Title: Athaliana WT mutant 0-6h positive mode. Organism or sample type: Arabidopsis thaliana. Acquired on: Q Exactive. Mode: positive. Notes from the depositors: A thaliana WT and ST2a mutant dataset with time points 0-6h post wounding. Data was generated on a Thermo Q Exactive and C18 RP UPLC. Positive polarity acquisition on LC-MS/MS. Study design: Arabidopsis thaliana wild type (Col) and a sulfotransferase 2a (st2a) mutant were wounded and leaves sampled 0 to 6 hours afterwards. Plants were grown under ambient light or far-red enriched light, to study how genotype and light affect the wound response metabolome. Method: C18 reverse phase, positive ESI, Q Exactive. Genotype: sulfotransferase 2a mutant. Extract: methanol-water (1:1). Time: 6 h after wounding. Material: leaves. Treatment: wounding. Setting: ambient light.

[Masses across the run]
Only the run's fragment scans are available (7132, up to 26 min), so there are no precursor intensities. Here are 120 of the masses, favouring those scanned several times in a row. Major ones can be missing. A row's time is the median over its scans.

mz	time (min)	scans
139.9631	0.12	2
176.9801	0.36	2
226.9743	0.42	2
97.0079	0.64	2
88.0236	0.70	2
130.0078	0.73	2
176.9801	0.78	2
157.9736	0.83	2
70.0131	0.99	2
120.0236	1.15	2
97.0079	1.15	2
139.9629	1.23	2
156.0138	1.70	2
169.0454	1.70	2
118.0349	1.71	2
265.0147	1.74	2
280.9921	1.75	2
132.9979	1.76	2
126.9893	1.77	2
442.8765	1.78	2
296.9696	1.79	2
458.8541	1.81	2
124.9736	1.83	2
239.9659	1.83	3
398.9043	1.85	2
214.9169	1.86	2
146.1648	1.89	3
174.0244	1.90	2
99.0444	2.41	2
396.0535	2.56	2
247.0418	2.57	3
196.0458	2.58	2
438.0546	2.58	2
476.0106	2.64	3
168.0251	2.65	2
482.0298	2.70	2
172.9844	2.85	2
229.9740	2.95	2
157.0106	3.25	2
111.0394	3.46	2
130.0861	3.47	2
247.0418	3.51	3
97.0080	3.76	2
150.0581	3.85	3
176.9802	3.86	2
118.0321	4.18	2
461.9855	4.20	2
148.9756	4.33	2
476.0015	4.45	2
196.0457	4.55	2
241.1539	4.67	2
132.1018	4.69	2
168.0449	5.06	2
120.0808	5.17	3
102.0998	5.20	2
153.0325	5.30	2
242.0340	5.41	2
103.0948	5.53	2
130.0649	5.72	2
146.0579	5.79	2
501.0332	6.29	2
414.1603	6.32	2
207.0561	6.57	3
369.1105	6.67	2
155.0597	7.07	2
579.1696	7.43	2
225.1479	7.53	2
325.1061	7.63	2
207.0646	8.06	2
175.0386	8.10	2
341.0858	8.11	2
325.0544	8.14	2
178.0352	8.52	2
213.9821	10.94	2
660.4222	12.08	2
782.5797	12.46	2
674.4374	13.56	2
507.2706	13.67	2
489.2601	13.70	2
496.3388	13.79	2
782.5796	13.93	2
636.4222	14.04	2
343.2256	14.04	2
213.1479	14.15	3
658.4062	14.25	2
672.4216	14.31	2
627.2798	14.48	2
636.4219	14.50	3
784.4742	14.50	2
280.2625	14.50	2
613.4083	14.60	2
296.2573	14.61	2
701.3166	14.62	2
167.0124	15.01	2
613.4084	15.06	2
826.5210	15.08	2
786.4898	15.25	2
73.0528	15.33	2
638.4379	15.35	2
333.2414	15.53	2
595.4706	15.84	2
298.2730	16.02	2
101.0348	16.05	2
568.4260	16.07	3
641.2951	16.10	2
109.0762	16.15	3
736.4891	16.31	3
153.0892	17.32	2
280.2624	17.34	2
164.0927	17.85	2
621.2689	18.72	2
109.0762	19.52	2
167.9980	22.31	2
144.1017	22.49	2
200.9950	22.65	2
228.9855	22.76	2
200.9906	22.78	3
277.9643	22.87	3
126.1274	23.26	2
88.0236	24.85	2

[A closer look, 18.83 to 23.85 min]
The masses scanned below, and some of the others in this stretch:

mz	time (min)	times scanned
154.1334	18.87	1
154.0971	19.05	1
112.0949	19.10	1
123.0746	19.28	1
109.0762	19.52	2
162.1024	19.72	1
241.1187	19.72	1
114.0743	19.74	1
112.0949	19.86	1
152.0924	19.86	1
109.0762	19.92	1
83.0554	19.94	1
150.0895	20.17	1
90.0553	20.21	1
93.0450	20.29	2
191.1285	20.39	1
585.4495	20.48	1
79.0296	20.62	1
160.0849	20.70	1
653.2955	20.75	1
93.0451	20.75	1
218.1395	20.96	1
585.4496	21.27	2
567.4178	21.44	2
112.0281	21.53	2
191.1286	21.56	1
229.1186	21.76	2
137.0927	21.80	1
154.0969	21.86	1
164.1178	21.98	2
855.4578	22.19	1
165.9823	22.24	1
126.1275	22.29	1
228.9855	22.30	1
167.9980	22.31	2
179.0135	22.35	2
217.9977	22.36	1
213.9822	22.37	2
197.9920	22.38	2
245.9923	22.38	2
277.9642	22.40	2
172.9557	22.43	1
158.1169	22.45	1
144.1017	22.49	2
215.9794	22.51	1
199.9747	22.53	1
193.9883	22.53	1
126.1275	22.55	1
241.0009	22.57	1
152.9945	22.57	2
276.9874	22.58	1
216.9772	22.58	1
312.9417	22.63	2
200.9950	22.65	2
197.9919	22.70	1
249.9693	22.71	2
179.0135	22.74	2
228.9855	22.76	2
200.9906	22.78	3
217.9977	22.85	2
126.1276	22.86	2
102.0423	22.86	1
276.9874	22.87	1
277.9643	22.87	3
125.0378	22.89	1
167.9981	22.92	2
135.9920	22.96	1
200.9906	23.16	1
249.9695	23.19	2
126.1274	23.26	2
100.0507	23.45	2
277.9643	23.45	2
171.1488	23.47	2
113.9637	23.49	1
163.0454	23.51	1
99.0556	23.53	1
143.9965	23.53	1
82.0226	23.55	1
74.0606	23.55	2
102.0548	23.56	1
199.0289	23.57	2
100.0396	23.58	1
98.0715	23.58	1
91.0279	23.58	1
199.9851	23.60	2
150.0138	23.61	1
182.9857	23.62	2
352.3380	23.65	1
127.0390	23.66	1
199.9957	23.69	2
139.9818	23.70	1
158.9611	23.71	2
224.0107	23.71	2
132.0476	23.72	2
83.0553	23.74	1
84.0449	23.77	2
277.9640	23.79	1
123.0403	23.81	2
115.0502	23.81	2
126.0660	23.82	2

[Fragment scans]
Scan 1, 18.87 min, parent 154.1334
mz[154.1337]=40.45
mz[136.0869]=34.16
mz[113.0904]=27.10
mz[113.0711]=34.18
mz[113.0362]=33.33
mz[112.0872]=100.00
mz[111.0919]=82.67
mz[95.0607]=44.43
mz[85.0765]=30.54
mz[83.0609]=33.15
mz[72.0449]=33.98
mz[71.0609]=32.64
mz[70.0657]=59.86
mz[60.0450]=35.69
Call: The ion is C8H16N3+. (p = 0.99).
Assigned peaks:
- 70.0657 C4H8N+ (C4H8N2 lost)
- 71.0609 C3H7N2+ (C5H9N lost)
- 83.0609 C4H7N2+ (C4H9N lost)
- 85.0765 C4H9N2+ (C4H7N lost)
- 95.0607 C5H7N2+ (C3H9N lost)
- 111.0919 C6H11N2+ (C2H5N lost)
- 112.0872 C5H10N3+ (C3H6 lost)
- 154.1337 C8H16N3+ precursor

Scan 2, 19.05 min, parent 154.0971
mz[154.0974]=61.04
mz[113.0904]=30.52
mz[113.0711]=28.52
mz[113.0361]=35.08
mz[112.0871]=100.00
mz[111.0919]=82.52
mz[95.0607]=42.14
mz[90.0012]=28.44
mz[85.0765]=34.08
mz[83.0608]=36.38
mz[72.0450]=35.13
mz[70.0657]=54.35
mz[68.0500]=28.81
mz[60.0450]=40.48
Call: Likely formula C7H11N3O ([M+H]+, ion C7H12N3O+). (p = 0.86).
Assigned peaks:
- 60.0450 C2H6NO+ (C5H6N2 lost)
- 68.0500 C4H6N+ (C3H6N2O lost)
- 70.0657 C4H8N+ (C3H4N2O lost)
- 72.0450 C3H6NO+ (C4H6N2 lost)
- 83.0608 C4H7N2+ (C3H5NO lost)
- 85.0765 C4H9N2+ (C3H3NO lost)
- 95.0607 C5H7N2+ (C2H5NO lost)
- 111.0919 C6H11N2+ (HNCO lost)
- 112.0871 C5H10N3+ (C2H2O lost)
- 113.0711 C5H9N2O+ (C2H3N lost)
- 154.0974 C7H12N3O+ precursor
Chance of each structure for C7H11N3O [M+H]+:
- 0.37 N-Acetylhistamine, CC(=O)NCCc1c[nH]cn1
- 0.63 not listed

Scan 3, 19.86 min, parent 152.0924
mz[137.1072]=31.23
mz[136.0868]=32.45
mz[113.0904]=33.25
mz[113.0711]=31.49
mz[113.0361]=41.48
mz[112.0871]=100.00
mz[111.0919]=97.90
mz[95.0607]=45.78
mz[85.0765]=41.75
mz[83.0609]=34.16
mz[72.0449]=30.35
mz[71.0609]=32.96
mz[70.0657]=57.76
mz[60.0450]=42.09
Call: Tentative composition C6H10N5+. This ion alone may not settle the call.

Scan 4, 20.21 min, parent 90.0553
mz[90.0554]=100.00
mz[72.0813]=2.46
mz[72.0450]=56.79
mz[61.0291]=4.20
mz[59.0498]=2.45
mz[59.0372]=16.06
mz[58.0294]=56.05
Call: Likely formula C3H7NO2 ([M+H]+, ion C3H8NO2+). (p = 0.88).
Assigned peaks:
- 58.0294 C2H4NO+ (CH4O lost)
- 61.0291 C2H5O2+ (CH3N lost)
- 72.0450 C3H6NO+ (H2O lost)
- 90.0554 C3H8NO2+ precursor
Chance of each structure for C3H7NO2 [M+H]+:
- 0.22 Alanine, CC(N)C(=O)O
- 0.03 methoxyacetamide, COCC(N)=O
- 0.03 2-aminocyclopropane-1,1-diol, NC1CC1(O)O
- 0.72 not listed

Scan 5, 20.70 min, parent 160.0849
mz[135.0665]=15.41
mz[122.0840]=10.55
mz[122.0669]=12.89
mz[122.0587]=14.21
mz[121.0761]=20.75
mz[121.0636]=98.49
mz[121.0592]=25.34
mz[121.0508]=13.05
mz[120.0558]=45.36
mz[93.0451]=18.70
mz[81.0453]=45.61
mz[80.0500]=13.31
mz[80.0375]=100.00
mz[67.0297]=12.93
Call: Low-mass fragments fit 121.0761 C7H9N2+, 93.0451 C5H5N2+, 81.0453 C4H5N2+, 80.0500 C5H6N+, 67.0297 C3H3N2+.

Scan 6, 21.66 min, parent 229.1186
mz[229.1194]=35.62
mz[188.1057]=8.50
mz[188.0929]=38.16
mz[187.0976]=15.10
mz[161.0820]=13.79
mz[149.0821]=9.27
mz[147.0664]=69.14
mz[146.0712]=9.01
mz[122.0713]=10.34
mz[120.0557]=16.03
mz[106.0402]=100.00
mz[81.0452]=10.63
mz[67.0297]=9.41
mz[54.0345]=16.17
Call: Tentative composition C11H13N6+. This ion alone may not settle the call. (p = 0.89).
Assigned peaks:
- 54.0345 C3H4N+
- 67.0297 C3H3N2+
- 81.0452 C4H5N2+
- 106.0402 C5H4N3+
- 120.0557 C6H6N3+
- 122.0713 C6H8N3+
- 146.0712 C8H8N3+ (C3H5N3 lost)
- 147.0664 C7H7N4+ (C4H6N2 lost)
- 149.0821 C7H9N4+ (C4H4N2 lost)
- 161.0820 C8H9N4+ (C3H4N2 lost)
- 187.0976 C10H11N4+ (CH2N2 lost)
- 188.0929 C9H10N5+ (C2H3N lost)
- 229.1194 C11H13N6+ precursor

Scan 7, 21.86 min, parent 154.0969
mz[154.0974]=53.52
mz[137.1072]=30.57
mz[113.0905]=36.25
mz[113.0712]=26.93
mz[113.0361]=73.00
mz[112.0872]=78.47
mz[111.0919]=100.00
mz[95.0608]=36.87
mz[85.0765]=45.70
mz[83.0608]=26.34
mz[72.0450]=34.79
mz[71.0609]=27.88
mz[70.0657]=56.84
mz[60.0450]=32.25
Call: Likely formula C7H11N3O ([M+H]+, ion C7H12N3O+). (p = 0.71).
Assigned peaks:
- 60.0450 C2H6NO+ (C5H6N2 lost)
- 70.0657 C4H8N+ (C3H4N2O lost)
- 71.0609 C3H7N2+ (C4H5NO lost)
- 72.0450 C3H6NO+ (C4H6N2 lost)
- 83.0608 C4H7N2+ (C3H5NO lost)
- 85.0765 C4H9N2+ (C3H3NO lost)
- 95.0608 C5H7N2+ (C2H5NO lost)
- 111.0919 C6H11N2+ (HNCO lost)
- 112.0872 C5H10N3+ (C2H2O lost)
- 113.0712 C5H9N2O+ (C2H3N lost)
- 154.0974 C7H12N3O+ precursor
Chance of each structure for C7H11N3O [M+H]+:
- 0.34 N-Acetylhistamine, CC(=O)NCCc1c[nH]cn1
- 0.66 not listed

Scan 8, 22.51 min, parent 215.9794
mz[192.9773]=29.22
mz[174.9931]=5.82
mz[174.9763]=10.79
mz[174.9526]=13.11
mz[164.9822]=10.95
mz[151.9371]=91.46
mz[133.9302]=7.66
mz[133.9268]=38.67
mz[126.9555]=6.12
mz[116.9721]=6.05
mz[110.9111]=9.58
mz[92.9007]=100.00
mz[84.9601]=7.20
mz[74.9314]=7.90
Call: Reads as inorganic or metal-containing ion. (p = 0.80)

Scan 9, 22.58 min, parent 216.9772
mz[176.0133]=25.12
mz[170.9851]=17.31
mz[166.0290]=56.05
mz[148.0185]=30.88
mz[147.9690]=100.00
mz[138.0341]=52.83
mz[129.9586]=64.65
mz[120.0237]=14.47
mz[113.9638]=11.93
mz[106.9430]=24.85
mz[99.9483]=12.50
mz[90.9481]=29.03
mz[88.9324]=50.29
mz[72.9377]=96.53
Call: Reads as inorganic or metal-containing ion. (p = 0.65)

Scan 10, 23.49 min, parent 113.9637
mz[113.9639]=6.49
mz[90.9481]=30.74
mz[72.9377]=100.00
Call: Reads as iron adduct ion (FeC2H4NO+). (p = 0.97)

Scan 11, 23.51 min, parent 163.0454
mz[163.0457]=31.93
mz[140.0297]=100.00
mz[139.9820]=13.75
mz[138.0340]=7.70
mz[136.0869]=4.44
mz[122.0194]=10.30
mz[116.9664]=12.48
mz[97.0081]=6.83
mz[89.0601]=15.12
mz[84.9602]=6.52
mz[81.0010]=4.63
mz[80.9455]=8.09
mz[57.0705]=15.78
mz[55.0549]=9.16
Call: No annotation.

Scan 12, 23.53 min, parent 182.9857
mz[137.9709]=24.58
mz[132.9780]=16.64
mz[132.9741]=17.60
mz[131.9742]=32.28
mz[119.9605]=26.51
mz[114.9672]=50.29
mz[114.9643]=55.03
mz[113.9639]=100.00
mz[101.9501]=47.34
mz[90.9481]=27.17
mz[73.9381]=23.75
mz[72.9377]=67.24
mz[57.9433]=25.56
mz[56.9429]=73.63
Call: Reads as inorganic or metal-containing ion. (p = 0.80)

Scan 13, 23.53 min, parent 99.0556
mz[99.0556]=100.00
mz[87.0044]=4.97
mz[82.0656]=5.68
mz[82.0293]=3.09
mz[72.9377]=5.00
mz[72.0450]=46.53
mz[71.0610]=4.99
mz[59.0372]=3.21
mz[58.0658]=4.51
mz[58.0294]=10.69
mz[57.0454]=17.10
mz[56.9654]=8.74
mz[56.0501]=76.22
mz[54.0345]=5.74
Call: Tentative composition C4H7N2O+. (p = 0.80).
Assigned peaks:
- 54.0345 C3H4N+ (CH3NO lost)
- 56.0501 C3H6N+ (HNCO lost)
- 57.0454 C2H5N2+ (C2H2O lost)
- 58.0294 C2H4NO+ (C2H3N lost)
- 71.0610 C3H7N2+ (CO lost)
- 72.0450 C3H6NO+ (HCN lost)
- 82.0293 C4H4NO+ (NH3 lost)
- 99.0556 C4H7N2O+ precursor

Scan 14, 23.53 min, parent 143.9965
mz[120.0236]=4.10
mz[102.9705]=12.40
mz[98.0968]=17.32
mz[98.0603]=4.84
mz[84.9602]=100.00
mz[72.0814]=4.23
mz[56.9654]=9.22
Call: Reads as inorganic or metal-containing ion. (p = 0.80)

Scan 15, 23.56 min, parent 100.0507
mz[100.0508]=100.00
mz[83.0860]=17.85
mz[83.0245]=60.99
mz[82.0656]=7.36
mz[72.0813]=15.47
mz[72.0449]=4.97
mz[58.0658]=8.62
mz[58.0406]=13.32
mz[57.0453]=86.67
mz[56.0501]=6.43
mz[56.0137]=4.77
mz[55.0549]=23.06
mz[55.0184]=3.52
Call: Tentative composition C3H6N3O+. (p = 0.80).
Assigned peaks:
- 56.0137 C2H2NO+ (CH4N2 lost)
- 57.0453 C2H5N2+ (HNCO lost)
- 83.0245 C3H3N2O+ (NH3 lost)
- 100.0508 C3H6N3O+ precursor

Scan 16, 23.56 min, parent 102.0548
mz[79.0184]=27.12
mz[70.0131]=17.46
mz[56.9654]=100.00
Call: Tentative composition C4H8NO2+. Some main peaks are unassigned, so the spectrum may be mixed.

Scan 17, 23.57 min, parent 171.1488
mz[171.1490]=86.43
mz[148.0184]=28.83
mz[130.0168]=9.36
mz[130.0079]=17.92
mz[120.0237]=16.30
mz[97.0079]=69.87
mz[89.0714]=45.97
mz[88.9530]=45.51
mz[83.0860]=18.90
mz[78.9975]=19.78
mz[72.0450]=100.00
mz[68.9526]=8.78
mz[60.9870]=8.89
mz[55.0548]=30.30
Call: Likely formula C9H18N2O ([M+H]+, ion C9H19N2O+).

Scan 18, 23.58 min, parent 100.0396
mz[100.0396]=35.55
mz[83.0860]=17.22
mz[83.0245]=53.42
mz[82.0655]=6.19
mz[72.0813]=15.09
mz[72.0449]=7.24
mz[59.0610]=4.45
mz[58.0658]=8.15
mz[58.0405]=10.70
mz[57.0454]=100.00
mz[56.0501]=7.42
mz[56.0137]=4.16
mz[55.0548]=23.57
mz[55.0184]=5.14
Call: Tentative composition C4H6NO2+. The call may need more than this one scan. Some main peaks are unassigned, so the spectrum may be mixed.

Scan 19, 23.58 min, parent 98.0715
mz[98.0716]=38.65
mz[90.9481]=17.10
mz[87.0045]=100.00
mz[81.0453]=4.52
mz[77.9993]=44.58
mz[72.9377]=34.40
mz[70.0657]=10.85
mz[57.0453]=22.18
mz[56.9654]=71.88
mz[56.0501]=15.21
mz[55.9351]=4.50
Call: Tentative composition C4H8N3+. A better scan would help confirm this. Some main peaks are unassigned, so the spectrum may be mixed.

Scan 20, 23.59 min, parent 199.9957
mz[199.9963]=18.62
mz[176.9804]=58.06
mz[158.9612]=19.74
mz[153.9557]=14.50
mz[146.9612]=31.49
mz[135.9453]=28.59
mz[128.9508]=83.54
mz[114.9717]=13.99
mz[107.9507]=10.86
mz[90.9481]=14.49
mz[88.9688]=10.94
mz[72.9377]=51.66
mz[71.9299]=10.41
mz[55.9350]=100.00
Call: Reads as inorganic or metal-containing ion. (p = 0.80)

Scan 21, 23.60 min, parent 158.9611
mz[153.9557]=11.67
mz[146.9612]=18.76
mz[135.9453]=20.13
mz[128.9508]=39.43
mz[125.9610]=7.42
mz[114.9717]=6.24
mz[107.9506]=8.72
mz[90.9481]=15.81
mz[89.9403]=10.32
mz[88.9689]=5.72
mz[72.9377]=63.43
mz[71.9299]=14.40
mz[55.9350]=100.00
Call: Reads as inorganic or metal-containing ion. (p = 0.80)

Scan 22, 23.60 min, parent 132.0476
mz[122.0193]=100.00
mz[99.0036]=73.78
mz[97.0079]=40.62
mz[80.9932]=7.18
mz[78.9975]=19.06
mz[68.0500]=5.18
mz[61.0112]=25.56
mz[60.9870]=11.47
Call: Tentative composition C5H10NOS+. Some main peaks are unassigned, so the spectrum may be mixed.

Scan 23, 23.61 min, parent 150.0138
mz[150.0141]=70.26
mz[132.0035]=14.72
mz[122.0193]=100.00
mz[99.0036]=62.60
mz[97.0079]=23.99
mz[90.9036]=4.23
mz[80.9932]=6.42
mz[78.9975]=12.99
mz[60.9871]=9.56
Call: Neutral losses: H2O to 132.0035, CO to 122.0193.

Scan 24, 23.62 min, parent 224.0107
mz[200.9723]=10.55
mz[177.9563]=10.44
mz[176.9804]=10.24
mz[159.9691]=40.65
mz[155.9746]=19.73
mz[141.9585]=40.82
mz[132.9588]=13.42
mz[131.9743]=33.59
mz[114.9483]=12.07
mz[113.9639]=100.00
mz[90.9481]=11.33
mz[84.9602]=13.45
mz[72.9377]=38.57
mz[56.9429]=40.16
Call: Reads as inorganic or metal-containing ion. (p = 0.80)

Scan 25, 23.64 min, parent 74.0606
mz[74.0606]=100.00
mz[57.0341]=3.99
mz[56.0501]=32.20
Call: The ion is C3H8NO+. (p = 0.92).
Assigned peaks:
- 56.0501 C3H6N+ (H2O lost)
- 57.0341 C3H5O+ (NH3 lost)
- 74.0606 C3H8NO+ precursor
Chance of each structure for C3H7NO [M+H]+:
- 0.17 N-Methylacetamide, CNC(C)=O
- 0.07 Acetone oxime, CC(C)=NO
- 0.04 3-methylaziridin-2-ol, CC1NC1O
- 0.03 Oxazolidine, C1COCN1
- 0.69 not listed

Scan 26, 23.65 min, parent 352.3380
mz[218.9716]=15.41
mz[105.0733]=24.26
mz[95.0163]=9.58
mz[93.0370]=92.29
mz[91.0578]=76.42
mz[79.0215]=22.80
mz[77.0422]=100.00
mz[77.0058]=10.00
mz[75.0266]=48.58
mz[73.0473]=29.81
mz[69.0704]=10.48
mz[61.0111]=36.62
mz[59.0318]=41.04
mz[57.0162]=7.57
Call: Low-mass fragments fit 69.0704 C5H9+.

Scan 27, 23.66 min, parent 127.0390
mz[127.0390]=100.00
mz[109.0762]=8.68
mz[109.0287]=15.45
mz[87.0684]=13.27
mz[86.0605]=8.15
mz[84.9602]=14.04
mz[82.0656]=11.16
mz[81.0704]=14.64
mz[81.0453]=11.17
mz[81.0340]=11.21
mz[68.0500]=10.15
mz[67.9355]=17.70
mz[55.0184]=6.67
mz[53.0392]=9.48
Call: Neutral losses: H2O to 109.0287, CH2O2 to 81.0340, C2H2O3 to 53.0392. Low-mass fragments fit 109.0287 C6H5O2+, 81.0453 C4H5N2+, 81.0340 C5H5O+, 55.0184 C3H3O+, 53.0392 C4H5+.

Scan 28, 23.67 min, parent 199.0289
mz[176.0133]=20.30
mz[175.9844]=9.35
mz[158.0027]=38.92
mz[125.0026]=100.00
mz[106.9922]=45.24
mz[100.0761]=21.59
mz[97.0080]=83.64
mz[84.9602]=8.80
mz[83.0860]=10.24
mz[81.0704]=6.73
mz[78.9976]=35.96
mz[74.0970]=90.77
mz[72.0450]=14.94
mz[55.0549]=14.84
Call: Low-mass fragments fit 72.0450 C3H6NO+, 55.0549 C4H7+.

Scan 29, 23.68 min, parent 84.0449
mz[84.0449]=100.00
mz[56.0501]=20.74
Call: Likely formula C4H5NO ([M+H]+, ion C4H6NO+). (p = 0.71).
Assigned peaks:
- 56.0501 C3H6N+ (CO lost)
- 84.0449 C4H6NO+ precursor

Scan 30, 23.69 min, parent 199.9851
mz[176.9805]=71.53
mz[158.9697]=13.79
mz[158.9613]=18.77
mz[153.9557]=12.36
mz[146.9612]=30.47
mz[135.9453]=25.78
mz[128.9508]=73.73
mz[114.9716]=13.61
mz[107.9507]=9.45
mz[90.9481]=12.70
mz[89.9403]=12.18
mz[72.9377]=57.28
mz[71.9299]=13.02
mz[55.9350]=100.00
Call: Reads as inorganic or metal-containing ion. (p = 0.80)

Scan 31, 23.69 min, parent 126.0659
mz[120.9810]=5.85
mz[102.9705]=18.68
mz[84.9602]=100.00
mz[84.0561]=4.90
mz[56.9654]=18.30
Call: Tentative composition C5H8N3O+. This ion alone may not settle the call. Some main peaks are unassigned, so the spectrum may be mixed.

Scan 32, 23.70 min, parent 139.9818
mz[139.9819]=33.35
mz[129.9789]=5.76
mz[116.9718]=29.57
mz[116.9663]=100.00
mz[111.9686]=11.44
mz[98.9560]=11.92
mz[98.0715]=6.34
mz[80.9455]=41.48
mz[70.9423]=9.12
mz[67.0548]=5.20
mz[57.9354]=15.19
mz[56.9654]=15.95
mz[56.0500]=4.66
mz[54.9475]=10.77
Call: Reads as inorganic or metal-containing ion. (p = 0.80)

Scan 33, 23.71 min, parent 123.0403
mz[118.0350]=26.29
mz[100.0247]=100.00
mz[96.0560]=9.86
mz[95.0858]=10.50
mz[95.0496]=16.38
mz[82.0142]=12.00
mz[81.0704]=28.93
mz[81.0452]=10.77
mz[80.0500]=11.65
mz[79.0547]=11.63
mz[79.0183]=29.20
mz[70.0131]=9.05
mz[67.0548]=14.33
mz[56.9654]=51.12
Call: Reads as magnesium adduct ion (MgC4H7N2O+). A better scan would help confirm this. (p = 0.90)

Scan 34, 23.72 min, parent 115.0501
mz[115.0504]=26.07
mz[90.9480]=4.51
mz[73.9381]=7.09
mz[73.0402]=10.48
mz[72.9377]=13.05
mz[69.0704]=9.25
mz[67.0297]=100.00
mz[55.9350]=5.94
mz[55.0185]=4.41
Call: Tentative composition C4H7N2O2+. (p = 0.66).
Assigned peaks:
- 55.0185 C3H3O+ (CH4N2O lost)
- 67.0297 C3H3N2+ (CH4O2 lost)
- 73.0402 C2H5N2O+ (C2H2O lost)
- 115.0504 C4H7N2O2+ precursor

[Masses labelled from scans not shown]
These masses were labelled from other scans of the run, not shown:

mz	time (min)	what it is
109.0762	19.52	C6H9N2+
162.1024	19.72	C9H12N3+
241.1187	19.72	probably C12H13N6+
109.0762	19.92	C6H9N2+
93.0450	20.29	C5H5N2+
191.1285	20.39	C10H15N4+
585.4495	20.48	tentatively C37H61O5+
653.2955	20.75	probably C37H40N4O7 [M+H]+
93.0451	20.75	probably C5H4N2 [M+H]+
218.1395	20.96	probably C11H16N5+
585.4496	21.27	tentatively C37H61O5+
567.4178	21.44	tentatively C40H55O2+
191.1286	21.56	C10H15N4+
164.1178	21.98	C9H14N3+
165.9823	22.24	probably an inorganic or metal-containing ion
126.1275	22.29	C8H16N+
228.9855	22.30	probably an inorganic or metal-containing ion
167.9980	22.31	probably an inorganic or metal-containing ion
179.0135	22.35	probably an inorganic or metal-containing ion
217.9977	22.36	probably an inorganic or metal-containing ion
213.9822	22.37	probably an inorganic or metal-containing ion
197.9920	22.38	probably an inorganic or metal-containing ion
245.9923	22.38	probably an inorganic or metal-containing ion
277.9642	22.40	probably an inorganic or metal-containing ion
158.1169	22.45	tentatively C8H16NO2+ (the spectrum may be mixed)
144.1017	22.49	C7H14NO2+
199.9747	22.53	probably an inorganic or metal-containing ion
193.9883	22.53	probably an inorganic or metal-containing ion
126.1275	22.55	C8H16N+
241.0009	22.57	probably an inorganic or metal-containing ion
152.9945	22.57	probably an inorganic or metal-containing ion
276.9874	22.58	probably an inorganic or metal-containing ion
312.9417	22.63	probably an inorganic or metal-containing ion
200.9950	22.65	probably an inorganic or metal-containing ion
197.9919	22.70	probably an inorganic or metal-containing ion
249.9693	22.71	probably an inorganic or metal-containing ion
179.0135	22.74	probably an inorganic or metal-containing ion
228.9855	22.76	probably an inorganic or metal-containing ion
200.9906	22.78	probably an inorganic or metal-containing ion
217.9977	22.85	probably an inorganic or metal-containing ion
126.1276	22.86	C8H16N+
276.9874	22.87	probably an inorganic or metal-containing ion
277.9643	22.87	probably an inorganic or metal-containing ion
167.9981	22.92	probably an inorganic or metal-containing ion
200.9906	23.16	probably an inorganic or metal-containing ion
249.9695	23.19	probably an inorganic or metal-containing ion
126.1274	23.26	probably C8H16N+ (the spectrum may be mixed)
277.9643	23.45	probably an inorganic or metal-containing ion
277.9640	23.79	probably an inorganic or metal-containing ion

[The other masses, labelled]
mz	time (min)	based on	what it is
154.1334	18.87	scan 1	C8H16N3+
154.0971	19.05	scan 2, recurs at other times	probably C7H11N3O [M+H]+ (perhaps background, or a peak's tail)
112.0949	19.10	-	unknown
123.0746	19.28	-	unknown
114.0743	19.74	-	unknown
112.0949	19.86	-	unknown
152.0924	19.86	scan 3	tentatively C6H10N5+
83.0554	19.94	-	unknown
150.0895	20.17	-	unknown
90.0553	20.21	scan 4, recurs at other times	probably C3H7NO2 [M+H]+ (perhaps background, or a peak's tail)
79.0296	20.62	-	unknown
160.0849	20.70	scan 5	unknown
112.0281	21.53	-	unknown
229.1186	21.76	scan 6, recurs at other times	tentatively C11H13N6+ (perhaps background, or a peak's tail)
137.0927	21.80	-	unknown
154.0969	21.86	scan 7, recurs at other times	probably C7H11N3O [M+H]+ (perhaps background, or a peak's tail)
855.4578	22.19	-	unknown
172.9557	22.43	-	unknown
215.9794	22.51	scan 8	probably an inorganic or metal-containing ion
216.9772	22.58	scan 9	probably an inorganic or metal-containing ion
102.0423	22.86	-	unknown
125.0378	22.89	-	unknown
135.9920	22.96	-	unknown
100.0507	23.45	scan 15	tentatively C3H6N3O+
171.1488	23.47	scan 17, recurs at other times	probably C9H18N2O [M+H]+ (perhaps background, or a peak's tail)
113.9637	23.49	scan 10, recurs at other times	probably an iron adduct ion (perhaps background, or a peak's tail)
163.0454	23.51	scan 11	unknown
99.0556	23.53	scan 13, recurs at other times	tentatively C4H7N2O+ (perhaps background, or a peak's tail)
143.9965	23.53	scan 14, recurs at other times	probably an inorganic or metal-containing ion (perhaps background, or a peak's tail)
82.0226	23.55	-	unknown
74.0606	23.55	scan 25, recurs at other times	C3H8NO+ (perhaps background, or a peak's tail)
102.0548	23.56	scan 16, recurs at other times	tentatively C4H8NO2+ (the spectrum may be mixed) (perhaps background, or a peak's tail)
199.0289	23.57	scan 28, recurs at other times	unknown (perhaps background, or a peak's tail)
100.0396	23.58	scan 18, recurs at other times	tentatively C4H6NO2+ (the spectrum may be mixed) (perhaps background, or a peak's tail)
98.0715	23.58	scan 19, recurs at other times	tentatively C4H8N3+ (the spectrum may be mixed) (perhaps background, or a peak's tail)
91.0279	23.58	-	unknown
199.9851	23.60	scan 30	probably an inorganic or metal-containing ion
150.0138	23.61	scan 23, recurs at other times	unknown (perhaps background, or a peak's tail)
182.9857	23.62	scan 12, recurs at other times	probably an inorganic or metal-containing ion (perhaps background, or a peak's tail)
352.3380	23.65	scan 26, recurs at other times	unknown (perhaps background, or a peak's tail)
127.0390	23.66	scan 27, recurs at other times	unknown (perhaps background, or a peak's tail)
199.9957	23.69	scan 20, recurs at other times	probably an inorganic or metal-containing ion (perhaps background, or a peak's tail)
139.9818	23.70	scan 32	probably an inorganic or metal-containing ion
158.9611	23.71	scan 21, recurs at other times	probably an inorganic or metal-containing ion (perhaps background, or a peak's tail)
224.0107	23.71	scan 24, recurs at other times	probably an inorganic or metal-containing ion (perhaps background, or a peak's tail)
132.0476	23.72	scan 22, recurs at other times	tentatively C5H10NOS+ (the spectrum may be mixed) (perhaps background, or a peak's tail)
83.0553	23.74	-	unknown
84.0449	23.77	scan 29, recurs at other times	probably C4H5NO [M+H]+ (perhaps background, or a peak's tail)
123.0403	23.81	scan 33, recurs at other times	probably a magnesium adduct ion (perhaps background, or a peak's tail)
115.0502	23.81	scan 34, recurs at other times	tentatively C4H7N2O2+ (perhaps background, or a peak's tail)
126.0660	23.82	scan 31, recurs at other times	tentatively C5H8N3O+ (the spectrum may be mixed) (perhaps background, or a peak's tail)